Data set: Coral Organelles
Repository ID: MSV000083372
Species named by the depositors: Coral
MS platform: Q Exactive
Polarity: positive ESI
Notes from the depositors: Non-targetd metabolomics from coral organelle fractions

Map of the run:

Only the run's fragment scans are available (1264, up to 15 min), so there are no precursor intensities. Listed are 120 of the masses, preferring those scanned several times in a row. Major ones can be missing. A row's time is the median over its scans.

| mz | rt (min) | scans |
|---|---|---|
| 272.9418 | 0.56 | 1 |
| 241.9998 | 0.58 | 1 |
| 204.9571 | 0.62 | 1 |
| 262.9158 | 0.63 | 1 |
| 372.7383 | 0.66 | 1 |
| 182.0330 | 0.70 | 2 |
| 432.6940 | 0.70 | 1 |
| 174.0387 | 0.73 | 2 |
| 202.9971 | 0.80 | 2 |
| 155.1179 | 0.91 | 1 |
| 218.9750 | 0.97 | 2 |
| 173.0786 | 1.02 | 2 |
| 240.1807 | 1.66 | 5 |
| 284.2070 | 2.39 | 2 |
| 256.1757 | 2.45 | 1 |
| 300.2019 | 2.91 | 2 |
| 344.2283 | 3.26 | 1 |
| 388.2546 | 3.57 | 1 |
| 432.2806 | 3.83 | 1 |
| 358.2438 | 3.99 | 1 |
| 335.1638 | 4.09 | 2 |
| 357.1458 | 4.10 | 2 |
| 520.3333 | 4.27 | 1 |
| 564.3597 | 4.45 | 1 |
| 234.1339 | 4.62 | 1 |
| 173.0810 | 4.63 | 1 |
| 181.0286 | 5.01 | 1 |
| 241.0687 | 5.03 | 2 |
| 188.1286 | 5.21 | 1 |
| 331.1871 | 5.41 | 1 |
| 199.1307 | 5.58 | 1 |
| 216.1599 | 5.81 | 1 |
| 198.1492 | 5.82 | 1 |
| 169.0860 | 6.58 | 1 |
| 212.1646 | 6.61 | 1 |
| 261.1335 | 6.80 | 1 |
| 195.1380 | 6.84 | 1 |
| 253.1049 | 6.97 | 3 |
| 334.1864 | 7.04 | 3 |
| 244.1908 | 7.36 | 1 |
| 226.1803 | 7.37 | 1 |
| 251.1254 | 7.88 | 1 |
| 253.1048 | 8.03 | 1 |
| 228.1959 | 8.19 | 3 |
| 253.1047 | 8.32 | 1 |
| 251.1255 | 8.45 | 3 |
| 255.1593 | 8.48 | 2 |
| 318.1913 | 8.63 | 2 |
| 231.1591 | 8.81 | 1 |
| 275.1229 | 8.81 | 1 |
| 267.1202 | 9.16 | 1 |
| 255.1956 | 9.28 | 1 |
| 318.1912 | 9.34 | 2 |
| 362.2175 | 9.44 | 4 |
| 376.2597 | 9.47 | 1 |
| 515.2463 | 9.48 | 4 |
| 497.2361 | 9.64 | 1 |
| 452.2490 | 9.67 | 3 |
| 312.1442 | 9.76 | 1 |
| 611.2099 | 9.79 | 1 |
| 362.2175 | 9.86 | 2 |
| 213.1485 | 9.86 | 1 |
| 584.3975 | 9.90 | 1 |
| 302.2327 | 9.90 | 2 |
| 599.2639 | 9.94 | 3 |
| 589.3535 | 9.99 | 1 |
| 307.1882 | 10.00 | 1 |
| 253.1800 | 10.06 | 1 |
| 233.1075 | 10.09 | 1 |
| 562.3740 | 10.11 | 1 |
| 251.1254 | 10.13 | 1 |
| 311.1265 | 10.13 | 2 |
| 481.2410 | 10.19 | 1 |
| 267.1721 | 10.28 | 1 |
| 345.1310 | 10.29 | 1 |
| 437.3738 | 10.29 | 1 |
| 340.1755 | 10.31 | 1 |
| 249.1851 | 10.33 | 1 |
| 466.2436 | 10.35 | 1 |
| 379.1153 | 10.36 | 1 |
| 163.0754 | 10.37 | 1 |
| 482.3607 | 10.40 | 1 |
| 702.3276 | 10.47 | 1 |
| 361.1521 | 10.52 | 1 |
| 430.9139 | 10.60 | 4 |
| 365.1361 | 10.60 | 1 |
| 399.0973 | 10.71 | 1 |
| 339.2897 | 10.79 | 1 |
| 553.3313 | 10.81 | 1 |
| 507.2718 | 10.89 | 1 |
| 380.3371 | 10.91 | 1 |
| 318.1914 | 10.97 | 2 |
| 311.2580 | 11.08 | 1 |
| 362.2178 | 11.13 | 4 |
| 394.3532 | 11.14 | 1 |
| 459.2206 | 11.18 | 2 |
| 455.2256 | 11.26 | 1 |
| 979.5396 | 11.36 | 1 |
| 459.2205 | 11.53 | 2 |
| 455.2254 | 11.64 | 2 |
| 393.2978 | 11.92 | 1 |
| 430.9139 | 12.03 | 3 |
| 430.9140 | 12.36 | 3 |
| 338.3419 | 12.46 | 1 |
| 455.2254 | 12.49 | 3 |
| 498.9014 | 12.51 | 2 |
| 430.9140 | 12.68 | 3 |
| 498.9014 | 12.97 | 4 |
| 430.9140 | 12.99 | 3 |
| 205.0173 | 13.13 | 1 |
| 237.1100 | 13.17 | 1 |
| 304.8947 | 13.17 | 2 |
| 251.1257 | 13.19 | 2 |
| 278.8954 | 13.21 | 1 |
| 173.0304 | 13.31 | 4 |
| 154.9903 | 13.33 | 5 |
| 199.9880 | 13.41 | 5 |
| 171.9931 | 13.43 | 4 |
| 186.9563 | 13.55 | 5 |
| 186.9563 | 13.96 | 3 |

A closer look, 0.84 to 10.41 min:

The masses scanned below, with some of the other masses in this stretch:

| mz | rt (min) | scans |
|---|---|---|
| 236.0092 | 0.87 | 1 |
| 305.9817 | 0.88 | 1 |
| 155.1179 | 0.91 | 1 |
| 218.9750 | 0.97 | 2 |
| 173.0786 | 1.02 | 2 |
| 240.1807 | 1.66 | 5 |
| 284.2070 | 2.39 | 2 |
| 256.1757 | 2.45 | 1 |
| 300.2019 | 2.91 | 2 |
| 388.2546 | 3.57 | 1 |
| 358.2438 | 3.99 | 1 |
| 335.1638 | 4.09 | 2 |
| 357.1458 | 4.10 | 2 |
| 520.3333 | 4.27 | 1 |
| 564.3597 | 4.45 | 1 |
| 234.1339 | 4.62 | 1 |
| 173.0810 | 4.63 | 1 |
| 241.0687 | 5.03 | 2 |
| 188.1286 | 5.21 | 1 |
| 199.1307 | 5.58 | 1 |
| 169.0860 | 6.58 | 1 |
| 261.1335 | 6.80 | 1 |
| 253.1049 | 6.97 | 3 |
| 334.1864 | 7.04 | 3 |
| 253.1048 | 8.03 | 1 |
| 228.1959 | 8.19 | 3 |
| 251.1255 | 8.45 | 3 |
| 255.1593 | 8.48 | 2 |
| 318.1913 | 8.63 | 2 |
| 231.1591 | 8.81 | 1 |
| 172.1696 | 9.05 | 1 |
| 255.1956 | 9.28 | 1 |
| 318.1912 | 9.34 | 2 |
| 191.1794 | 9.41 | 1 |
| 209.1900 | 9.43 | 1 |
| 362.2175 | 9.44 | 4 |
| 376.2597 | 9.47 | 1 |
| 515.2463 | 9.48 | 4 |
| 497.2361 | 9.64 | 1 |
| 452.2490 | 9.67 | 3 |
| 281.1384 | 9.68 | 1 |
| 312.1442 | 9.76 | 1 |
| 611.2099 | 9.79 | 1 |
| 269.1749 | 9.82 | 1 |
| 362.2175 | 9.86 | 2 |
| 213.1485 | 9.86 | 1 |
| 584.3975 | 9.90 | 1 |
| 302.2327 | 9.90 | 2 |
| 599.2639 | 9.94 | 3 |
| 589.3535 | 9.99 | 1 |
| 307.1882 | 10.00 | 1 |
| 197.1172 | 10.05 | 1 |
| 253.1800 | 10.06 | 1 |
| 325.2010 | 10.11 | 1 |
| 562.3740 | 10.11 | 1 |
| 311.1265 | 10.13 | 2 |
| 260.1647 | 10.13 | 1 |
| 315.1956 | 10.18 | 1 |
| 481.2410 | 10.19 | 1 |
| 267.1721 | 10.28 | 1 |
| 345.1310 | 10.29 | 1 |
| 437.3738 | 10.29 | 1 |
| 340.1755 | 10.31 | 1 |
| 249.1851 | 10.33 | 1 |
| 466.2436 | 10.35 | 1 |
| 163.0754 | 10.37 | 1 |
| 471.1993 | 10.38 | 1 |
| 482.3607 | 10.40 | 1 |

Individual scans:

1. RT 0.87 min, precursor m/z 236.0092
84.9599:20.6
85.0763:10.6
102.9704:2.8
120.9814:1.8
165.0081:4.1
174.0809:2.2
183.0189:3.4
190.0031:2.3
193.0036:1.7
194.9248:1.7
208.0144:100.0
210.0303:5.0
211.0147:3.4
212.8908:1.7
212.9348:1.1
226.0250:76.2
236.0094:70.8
Losses from the precursor: CO to 208.0144.

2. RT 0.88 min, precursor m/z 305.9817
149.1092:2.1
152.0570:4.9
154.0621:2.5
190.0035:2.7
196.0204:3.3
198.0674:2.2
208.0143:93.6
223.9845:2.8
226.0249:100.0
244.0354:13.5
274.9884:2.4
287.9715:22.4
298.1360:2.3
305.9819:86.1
Losses from the precursor: H2O to 287.9715, SO3 to 226.0249.

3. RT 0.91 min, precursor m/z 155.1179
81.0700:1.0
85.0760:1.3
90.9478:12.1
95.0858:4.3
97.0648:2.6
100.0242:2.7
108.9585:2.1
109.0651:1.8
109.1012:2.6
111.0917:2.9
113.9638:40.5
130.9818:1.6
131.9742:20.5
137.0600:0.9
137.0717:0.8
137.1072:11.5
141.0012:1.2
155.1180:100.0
Ion formula probably C8H15N2O+. This spectrum alone may not be enough to confirm it.

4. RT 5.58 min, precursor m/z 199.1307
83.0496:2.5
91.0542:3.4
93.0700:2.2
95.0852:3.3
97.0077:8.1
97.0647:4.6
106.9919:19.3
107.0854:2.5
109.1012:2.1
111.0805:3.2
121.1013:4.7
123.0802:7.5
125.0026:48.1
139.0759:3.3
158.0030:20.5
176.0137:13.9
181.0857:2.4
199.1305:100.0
By mass alone: 139.0759 C8H11O2+, 95.0852 C7H11+.

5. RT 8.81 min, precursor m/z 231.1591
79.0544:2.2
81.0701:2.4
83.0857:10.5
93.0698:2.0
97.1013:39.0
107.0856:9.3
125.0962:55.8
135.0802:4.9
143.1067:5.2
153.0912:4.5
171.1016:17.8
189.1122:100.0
Likely formula C12H22O4 ([M+H]+, ion C12H23O4+). Likely class: Fatty Acyls.
Fragment ions:
  83.0857 C6H11+
  97.1013 C7H13+
  107.0856 C8H11+
  125.0962 C8H13O+
  135.0802 C9H11O+
  143.1067 C8H15O2+ (loss of C4H8O2)
  153.0912 C9H13O2+
  171.1016 C9H15O3+ (loss of C3H8O)
  189.1122 C9H17O4+ (loss of C3H6)
Structure candidates for C12H22O4 [M+H]+, most likely first:
  9-oxo-9-propan-2-yloxynonanoic acid, CC(C)OC(=O)CCCCCCCC(=O)O (in silico) 0.06
  9-oxo-9-propoxynonanoic acid, CCCOC(=O)CCCCCCCC(=O)O (in silico) 0.05
  not listed 0.89

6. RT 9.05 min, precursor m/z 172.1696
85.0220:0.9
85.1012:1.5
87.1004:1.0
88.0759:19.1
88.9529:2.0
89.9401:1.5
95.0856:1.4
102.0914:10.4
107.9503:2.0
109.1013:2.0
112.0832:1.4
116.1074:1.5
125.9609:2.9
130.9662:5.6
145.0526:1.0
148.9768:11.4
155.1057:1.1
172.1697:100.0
Likely formula C10H21NO ([M+H]+, ion C10H22NO+).
Fragment ions:
  85.1012 C6H13+ (loss of C4H9NO)
  88.0759 C4H10NO+ (loss of C6H12)
  95.0856 C7H11+
  102.0914 C5H12NO+ (loss of C5H10)
  109.1013 C8H13+
  116.1074 C6H14NO+ (loss of C4H8)
  172.1697 C10H22NO+ (precursor)
Structure candidates for C10H21NO [M+H]+, most likely first:
  Decanamide, CCCCCCCCCC(N)=O 0.12
  N,N-Dimethyloctanamide, CCCCCCCC(=O)N(C)C 0.07
  not listed 0.81

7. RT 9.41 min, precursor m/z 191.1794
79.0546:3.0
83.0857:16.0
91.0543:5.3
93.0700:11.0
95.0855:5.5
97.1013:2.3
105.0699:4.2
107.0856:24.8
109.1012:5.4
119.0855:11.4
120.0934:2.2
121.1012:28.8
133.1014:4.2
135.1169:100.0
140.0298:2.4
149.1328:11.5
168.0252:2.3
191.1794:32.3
Composition C14H23+; not identified further.
Fragment ions:
  83.0857 C6H11+
  91.0543 C7H7+
  93.0700 C7H9+ (loss of C7H14)
  95.0855 C7H11+ (loss of C7H12)
  105.0699 C8H9+ (loss of C6H14)
  107.0856 C8H11+ (loss of C6H12)
  109.1012 C8H13+ (loss of C6H10)
  119.0855 C9H11+ (loss of C5H12)
  121.1012 C9H13+ (loss of C5H10)
  133.1014 C10H13+ (loss of C4H10)
  135.1169 C10H15+ (loss of C4H8)
  149.1328 C11H17+ (loss of C3H6)
  191.1794 C14H23+ (precursor)

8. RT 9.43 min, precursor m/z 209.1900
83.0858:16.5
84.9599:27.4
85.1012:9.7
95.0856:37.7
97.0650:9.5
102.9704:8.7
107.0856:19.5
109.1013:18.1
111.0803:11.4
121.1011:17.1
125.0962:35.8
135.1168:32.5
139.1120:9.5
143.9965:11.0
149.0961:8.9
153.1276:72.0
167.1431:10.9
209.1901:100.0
Composition C14H25O+; not identified further.
Fragment ions:
  83.0858 C6H11+
  85.1012 C6H13+
  95.0856 C7H11+
  97.0650 C6H9O+
  107.0856 C8H11+
  109.1013 C8H13+
  111.0803 C7H11O+ (loss of C7H14)
  121.1011 C9H13+ (loss of C5H12O)
  125.0962 C8H13O+ (loss of C6H12)
  135.1168 C10H15+ (loss of C4H10O)
  139.1120 C9H15O+ (loss of C5H10)
  153.1276 C10H17O+ (loss of C4H8)
  167.1431 C11H19O+ (loss of C3H6)
  209.1901 C14H25O+ (precursor)

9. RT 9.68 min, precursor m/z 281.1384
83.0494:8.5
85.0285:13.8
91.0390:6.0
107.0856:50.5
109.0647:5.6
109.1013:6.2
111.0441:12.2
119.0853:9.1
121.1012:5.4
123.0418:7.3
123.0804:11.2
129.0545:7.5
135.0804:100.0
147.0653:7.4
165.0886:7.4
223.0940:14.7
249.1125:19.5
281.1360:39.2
Composition C15H21O5+; not identified further.
Fragment ions:
  83.0494 C5H7O+
  85.0285 C4H5O2+
  91.0390 C3H7O3+
  107.0856 C8H11+
  109.0647 C7H9O+
  109.1013 C8H13+
  111.0441 C6H7O2+
  119.0853 C9H11+
  121.1012 C9H13+
  129.0545 C6H9O3+
  135.0804 C9H11O+
  147.0653 C6H11O4+
  249.1125 C14H17O4+ (loss of CH4O)
  281.1360 C15H21O5+ (precursor)

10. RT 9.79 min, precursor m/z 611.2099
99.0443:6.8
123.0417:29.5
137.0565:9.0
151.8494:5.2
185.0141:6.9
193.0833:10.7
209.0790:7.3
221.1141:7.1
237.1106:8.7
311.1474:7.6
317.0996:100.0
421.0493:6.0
Ion formula probably C30H36NaO12+.
Fragment ions:
  99.0443 C5H7O2+
  193.0833 C9H14NaO3+
  209.0790 C9H14NaO4+
  221.1141 C11H18NaO3+
  237.1106 C11H18NaO4+
  311.1474 C14H24NaO6+
  317.0996 C15H18NaO6+

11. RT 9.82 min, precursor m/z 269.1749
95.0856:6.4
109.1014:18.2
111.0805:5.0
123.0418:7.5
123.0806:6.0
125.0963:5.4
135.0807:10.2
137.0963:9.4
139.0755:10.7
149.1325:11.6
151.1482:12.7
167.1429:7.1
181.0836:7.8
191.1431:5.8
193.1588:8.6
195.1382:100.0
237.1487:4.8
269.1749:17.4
Composition C15H25O4+; not identified further.
Fragment ions:
  95.0856 C7H11+
  109.1014 C8H13+
  111.0805 C7H11O+
  125.0963 C8H13O+
  135.0807 C9H11O+
  137.0963 C9H13O+
  139.0755 C8H11O2+
  149.1325 C11H17+
  151.1482 C11H19+
  167.1429 C11H19O+
  191.1431 C13H19O+ (loss of C2H6O3)
  193.1588 C13H21O+ (loss of C2H4O3)
  195.1382 C12H19O2+ (loss of C3H6O2)
  237.1487 C14H21O3+ (loss of CH4O)
  269.1749 C15H25O4+ (precursor)

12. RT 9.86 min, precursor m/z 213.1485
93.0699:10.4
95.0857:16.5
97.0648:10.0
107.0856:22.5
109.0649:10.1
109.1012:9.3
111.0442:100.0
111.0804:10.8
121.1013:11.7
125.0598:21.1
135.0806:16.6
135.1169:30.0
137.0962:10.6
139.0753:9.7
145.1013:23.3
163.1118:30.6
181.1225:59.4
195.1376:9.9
Likely formula C12H20O3 ([M+H]+, ion C12H21O3+).
Fragment ions:
  93.0699 C7H9+
  95.0857 C7H11+
  97.0648 C6H9O+
  107.0856 C8H11+
  109.0649 C7H9O+
  109.1012 C8H13+
  111.0442 C6H7O2+
  111.0804 C7H11O+
  121.1013 C9H13+ (loss of C3H8O3)
  125.0598 C7H9O2+ (loss of C5H12O)
  135.0806 C9H11O+
  135.1169 C10H15+ (loss of C2H6O3)
  137.0962 C9H13O+ (loss of C3H8O2)
  139.0753 C8H11O2+ (loss of C4H10O)
  145.1013 C11H13+
  163.1118 C11H15O+
  181.1225 C11H17O2+ (loss of CH4O)
  195.1376 C12H19O2+ (loss of H2O)

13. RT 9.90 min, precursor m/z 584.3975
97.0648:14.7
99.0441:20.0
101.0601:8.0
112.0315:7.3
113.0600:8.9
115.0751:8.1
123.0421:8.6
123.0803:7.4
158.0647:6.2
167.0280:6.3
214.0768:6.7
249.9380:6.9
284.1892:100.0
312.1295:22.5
By mass alone: 115.0751 C6H11O2+, 113.0600 C6H9O2+, 101.0601 C5H9O2+, 99.0441 C5H7O2+, 97.0648 C6H9O+.

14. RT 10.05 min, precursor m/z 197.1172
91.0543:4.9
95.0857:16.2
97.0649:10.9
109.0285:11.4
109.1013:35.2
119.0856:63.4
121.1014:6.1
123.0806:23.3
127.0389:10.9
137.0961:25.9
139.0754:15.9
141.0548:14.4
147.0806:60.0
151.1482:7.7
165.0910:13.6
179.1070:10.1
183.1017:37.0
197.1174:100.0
Composition C11H17O3+; not identified further.
Fragment ions:
  91.0543 C7H7+
  95.0857 C7H11+
  97.0649 C6H9O+
  109.0285 C6H5O2+ (loss of C5H12O)
  109.1013 C8H13+ (loss of C3H4O3)
  119.0856 C9H11+ (loss of C2H6O3)
  121.1014 C9H13+ (loss of C2H4O3)
  127.0389 C6H7O3+ (loss of C5H10)
  137.0961 C9H13O+ (loss of C2H4O2)
  139.0754 C8H11O2+ (loss of C3H6O)
  141.0548 C7H9O3+ (loss of C4H8)
  147.0806 C10H11O+
  165.0910 C10H13O2+ (loss of CH4O)
  179.1070 C11H15O2+ (loss of H2O)
  183.1017 C10H15O3+ (loss of CH2)
  197.1174 C11H17O3+ (precursor)

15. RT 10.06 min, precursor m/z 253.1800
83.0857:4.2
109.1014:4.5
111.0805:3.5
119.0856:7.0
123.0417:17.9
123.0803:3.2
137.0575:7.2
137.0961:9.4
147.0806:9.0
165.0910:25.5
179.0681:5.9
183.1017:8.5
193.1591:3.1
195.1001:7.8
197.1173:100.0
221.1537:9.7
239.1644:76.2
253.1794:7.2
Composition C15H25O3+; not identified further.
Fragment ions:
  83.0857 C6H11+
  109.1014 C8H13+
  119.0856 C9H11+
  137.0961 C9H13O+
  165.0910 C10H13O2+ (loss of C5H12O)
  183.1017 C10H15O3+ (loss of C5H10)
  197.1173 C11H17O3+ (loss of C4H8)
  221.1537 C14H21O2+ (loss of CH4O)
  239.1644 C14H23O3+ (loss of CH2)
  253.1794 C15H25O3+ (precursor)

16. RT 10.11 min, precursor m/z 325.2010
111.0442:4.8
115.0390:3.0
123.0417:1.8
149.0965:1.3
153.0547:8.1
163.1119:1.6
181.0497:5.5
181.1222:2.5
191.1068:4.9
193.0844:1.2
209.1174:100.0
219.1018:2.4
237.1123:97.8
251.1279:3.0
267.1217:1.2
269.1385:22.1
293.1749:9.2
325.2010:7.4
Ion formula probably C18H29O5+.
Fragment ions:
  111.0442 C6H7O2+
  153.0547 C8H9O3+
  181.0497 C9H9O4+
  191.1068 C12H15O2+
  209.1174 C12H17O3+
  237.1123 C13H17O4+ (loss of C5H12O)
  269.1385 C14H21O5+ (loss of C4H8)
  293.1749 C17H25O4+ (loss of CH4O)
  325.2010 C18H29O5+ (precursor)

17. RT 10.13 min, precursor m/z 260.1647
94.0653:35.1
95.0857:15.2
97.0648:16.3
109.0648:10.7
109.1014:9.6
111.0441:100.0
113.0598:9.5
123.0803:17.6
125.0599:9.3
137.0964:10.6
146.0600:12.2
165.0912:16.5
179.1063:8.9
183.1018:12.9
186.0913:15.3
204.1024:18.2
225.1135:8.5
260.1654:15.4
Composition C16H22NO2+; not identified further.
Fragment ions:
  94.0653 C6H8N+
  95.0857 C7H11+
  97.0648 C6H9O+
  109.0648 C7H9O+
  109.1014 C8H13+
  111.0441 C6H7O2+
  113.0598 C6H9O2+
  125.0599 C7H9O2+
  137.0964 C9H13O+
  146.0600 C9H8NO+
  165.0912 C10H13O2+ (loss of C6H9N)
  179.1063 C11H15O2+ (loss of C5H7N)
  186.0913 C12H12NO+ (loss of C4H10O)
  204.1024 C12H14NO2+ (loss of C4H8)
  260.1654 C16H22NO2+ (precursor)

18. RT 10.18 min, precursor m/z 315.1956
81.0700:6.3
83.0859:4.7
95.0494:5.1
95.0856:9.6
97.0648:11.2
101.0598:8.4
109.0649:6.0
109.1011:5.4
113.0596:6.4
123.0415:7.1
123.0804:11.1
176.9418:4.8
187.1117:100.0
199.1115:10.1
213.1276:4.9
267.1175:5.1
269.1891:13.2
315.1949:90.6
Composition C20H27O3+; not identified further. Likely class: Prenol lipids.
Fragment ions:
  81.0700 C6H9+
  83.0859 C6H11+
  95.0494 C6H7O+
  95.0856 C7H11+
  97.0648 C6H9O+
  101.0598 C5H9O2+
  109.0649 C7H9O+
  109.1011 C8H13+
  113.0596 C6H9O2+
  187.1117 C13H15O+
  199.1115 C14H15O+
  213.1276 C15H17O+
  315.1949 C20H27O3+ (precursor)

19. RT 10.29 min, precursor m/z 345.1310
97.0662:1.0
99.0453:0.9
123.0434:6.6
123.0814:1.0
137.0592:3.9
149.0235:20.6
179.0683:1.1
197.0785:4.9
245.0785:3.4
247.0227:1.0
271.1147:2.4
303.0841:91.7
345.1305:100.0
Likely formula C17H22O6 ([M+Na]+, ion C17H22NaO6+). Likely class: Benzene and substituted derivatives.
Fragment ions:
  149.0235 C8H5O3+
  197.0785 C8H14NaO4+
  303.0841 C14H16NaO6+ (loss of C3H6)
  345.1305 C17H22NaO6+ (precursor)

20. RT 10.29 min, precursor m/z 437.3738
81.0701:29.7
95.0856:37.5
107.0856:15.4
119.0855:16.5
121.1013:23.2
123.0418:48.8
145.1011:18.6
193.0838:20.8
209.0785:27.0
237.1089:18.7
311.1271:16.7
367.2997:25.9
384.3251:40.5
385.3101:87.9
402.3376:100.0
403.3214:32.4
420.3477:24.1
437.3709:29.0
Ion formula probably C26H49N2O3+.
Fragment ions:
  81.0701 C6H9+
  95.0856 C7H11+
  107.0856 C8H11+
  119.0855 C9H11+
  121.1013 C9H13+
  145.1011 C11H13+
  384.3251 C26H42NO+ (loss of 2 H2O + NH3)
  402.3376 C26H44NO2+ (loss of H2O + NH3)
  420.3477 C26H46NO3+ (loss of NH3)
  437.3709 C26H49N2O3+ (precursor)

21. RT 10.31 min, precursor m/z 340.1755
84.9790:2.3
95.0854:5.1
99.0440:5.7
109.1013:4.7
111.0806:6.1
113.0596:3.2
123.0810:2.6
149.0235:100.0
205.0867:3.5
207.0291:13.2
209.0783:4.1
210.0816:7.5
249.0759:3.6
Elutes with scan 19, and the two masses fit one molecule, C17H22O6, as [M+Na]+ there and [M+NH4]+ here. The ion is then C17H26NO6+.
Fragment ions:
  95.0854 C7H11+
  99.0440 C5H7O2+
  109.1013 C8H13+
  111.0806 C7H11O+
  149.0235 C8H5O3+

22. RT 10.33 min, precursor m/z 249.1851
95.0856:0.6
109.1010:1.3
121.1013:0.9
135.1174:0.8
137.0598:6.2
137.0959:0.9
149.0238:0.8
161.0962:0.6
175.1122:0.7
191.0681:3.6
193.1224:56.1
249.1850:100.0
Composition C16H25O2+; not identified further.
Fragment ions:
  193.1224 C12H17O2+ (loss of C4H8)
  249.1850 C16H25O2+ (precursor)

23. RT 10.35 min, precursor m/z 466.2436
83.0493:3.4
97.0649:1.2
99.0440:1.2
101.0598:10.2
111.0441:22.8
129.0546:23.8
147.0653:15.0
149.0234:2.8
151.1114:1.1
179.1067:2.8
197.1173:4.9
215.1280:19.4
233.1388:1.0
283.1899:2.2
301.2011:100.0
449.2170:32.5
Likely formula C24H32O8 ([M+NH4]+, ion C24H36NO8+).
Fragment ions:
  101.0598 C5H9O2+
  111.0441 C6H7O2+
  129.0546 C6H9O3+
  147.0653 C6H11O4+
  197.1173 C11H17O3+
  215.1280 C11H19O4+
  301.2011 C16H29O5+
  449.2170 C24H33O8+ (loss of NH3)

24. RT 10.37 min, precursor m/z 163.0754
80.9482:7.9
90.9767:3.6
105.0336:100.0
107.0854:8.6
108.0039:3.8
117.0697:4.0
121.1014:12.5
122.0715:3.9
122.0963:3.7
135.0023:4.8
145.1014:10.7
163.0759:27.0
Ion formula probably C10H11O2+. Possibly formed in the source.
Fragment ions:
  105.0336 C7H5O+ (loss of C3H6O)
  107.0854 C8H11+ (loss of C2O2)
  163.0759 C10H11O2+ (precursor)

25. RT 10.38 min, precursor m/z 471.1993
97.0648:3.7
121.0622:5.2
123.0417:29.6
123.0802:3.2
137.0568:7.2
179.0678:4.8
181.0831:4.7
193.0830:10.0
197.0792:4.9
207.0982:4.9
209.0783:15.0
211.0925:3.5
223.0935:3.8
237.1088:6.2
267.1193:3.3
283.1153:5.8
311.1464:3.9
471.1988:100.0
Elutes with scan 23, and the two masses fit one molecule, C24H32O8, as [M+NH4]+ there and [M+Na]+ here. The ion is then C24H32NaO8+.
Fragment ions:
  97.0648 C6H9O+
  121.0622 C6H10NaO+
  179.0678 C8H12NaO3+
  181.0831 C8H14NaO3+
  193.0830 C9H14NaO3+
  197.0792 C8H14NaO4+
  209.0783 C9H14NaO4+
  223.0935 C10H16NaO4+
  283.1153 C12H20NaO6+
  311.1464 C14H24NaO6+
  471.1988 C24H32NaO8+ (precursor)

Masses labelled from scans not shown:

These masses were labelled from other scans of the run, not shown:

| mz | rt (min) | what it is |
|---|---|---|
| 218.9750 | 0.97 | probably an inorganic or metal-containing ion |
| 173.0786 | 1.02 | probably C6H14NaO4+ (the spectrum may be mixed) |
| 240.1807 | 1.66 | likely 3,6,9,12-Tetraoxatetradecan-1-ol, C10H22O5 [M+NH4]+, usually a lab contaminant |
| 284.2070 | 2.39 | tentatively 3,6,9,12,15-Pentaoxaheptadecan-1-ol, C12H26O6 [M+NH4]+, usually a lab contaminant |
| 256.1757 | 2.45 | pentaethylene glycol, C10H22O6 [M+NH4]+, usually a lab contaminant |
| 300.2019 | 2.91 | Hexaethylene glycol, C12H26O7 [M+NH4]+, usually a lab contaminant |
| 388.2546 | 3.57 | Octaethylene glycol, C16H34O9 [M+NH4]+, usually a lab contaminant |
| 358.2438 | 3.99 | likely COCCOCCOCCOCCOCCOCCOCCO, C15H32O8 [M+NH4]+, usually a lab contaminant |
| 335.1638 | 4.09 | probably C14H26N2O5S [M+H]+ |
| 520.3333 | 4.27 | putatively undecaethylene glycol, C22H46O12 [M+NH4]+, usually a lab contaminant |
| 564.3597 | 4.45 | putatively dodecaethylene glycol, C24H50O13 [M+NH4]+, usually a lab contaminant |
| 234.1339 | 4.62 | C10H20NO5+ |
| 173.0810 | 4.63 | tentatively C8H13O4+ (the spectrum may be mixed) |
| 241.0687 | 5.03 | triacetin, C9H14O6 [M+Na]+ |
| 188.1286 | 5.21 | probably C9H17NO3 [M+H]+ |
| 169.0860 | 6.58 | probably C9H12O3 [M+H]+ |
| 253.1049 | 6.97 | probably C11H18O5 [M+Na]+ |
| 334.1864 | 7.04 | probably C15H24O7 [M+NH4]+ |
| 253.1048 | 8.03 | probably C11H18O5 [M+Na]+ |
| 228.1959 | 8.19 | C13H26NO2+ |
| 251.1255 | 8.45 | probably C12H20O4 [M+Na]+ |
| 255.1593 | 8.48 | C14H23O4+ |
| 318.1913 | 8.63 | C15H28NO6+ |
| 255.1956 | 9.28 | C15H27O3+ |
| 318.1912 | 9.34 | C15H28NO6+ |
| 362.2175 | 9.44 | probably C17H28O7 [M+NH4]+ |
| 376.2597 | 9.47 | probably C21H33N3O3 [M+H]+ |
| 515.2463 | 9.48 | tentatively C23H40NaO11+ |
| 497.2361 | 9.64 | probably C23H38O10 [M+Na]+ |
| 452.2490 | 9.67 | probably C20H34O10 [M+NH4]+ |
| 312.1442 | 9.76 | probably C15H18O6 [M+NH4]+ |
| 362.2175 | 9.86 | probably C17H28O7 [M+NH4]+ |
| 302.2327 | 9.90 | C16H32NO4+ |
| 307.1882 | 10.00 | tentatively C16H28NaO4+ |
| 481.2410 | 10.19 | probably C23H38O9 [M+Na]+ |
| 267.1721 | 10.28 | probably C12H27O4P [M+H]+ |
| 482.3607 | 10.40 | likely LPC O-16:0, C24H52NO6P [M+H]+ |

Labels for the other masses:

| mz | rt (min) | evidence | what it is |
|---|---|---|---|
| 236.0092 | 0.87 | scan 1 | unassigned |
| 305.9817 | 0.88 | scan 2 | unassigned |
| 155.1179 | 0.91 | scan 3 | tentatively C8H15N2O+ |
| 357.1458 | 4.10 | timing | probably [M+Na]+ of the molecule that gives 335.1638 (C14H26N2O5S) |
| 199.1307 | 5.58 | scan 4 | unassigned |
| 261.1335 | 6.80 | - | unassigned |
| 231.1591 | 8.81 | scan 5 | probably C12H22O4 [M+H]+ |
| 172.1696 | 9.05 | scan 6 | probably C10H21NO [M+H]+ |
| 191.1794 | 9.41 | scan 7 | C14H23+ |
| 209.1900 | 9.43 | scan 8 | C14H25O+ |
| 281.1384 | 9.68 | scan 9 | C15H21O5+ |
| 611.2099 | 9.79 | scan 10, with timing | probably [2M+Na]+ of the molecule that gives 312.1442 (C15H18O6) |
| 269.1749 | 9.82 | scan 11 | C15H25O4+ |
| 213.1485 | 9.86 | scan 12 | probably C12H20O3 [M+H]+ |
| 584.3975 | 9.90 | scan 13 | unassigned |
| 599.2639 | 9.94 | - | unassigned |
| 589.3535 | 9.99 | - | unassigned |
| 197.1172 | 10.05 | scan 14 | C11H17O3+ |
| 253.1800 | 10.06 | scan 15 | C15H25O3+ |
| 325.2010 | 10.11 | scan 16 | tentatively C18H29O5+ |
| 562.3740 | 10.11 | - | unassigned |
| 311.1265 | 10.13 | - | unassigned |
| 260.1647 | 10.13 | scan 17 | C16H22NO2+ |
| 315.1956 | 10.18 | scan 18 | C20H27O3+ |
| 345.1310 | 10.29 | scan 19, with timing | probably [M+Na]+ of the molecule that gives 340.1755 (C17H22O6) |
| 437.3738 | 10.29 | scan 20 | tentatively C26H49N2O3+ |
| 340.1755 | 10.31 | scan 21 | probably C17H22O6 [M+NH4]+ |
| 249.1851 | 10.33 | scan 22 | C16H25O2+ |
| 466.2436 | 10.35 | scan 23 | probably C24H32O8 [M+NH4]+ |
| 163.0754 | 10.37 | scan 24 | tentatively C10H11O2+ |
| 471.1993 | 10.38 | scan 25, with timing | probably [M+Na]+ of the molecule that gives 466.2436 (C24H32O8) |

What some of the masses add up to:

- At 4.09 min, 2 masses probably come from one molecule, C14H26N2O5S: 335.1638 [M+H]+ and 357.1458 [M+Na]+.
- At 9.76 min, 2 masses probably come from one molecule, C15H18O6: 312.1442 [M+NH4]+ and 611.2099 [2M+Na]+.
- At 10.31 min, 2 masses probably come from one molecule, C17H22O6: 340.1755 [M+NH4]+ and 345.1310 [M+Na]+.
- At 10.35 min, 2 masses probably come from one molecule, C24H32O8: 466.2436 [M+NH4]+ and 471.1993 [M+Na]+.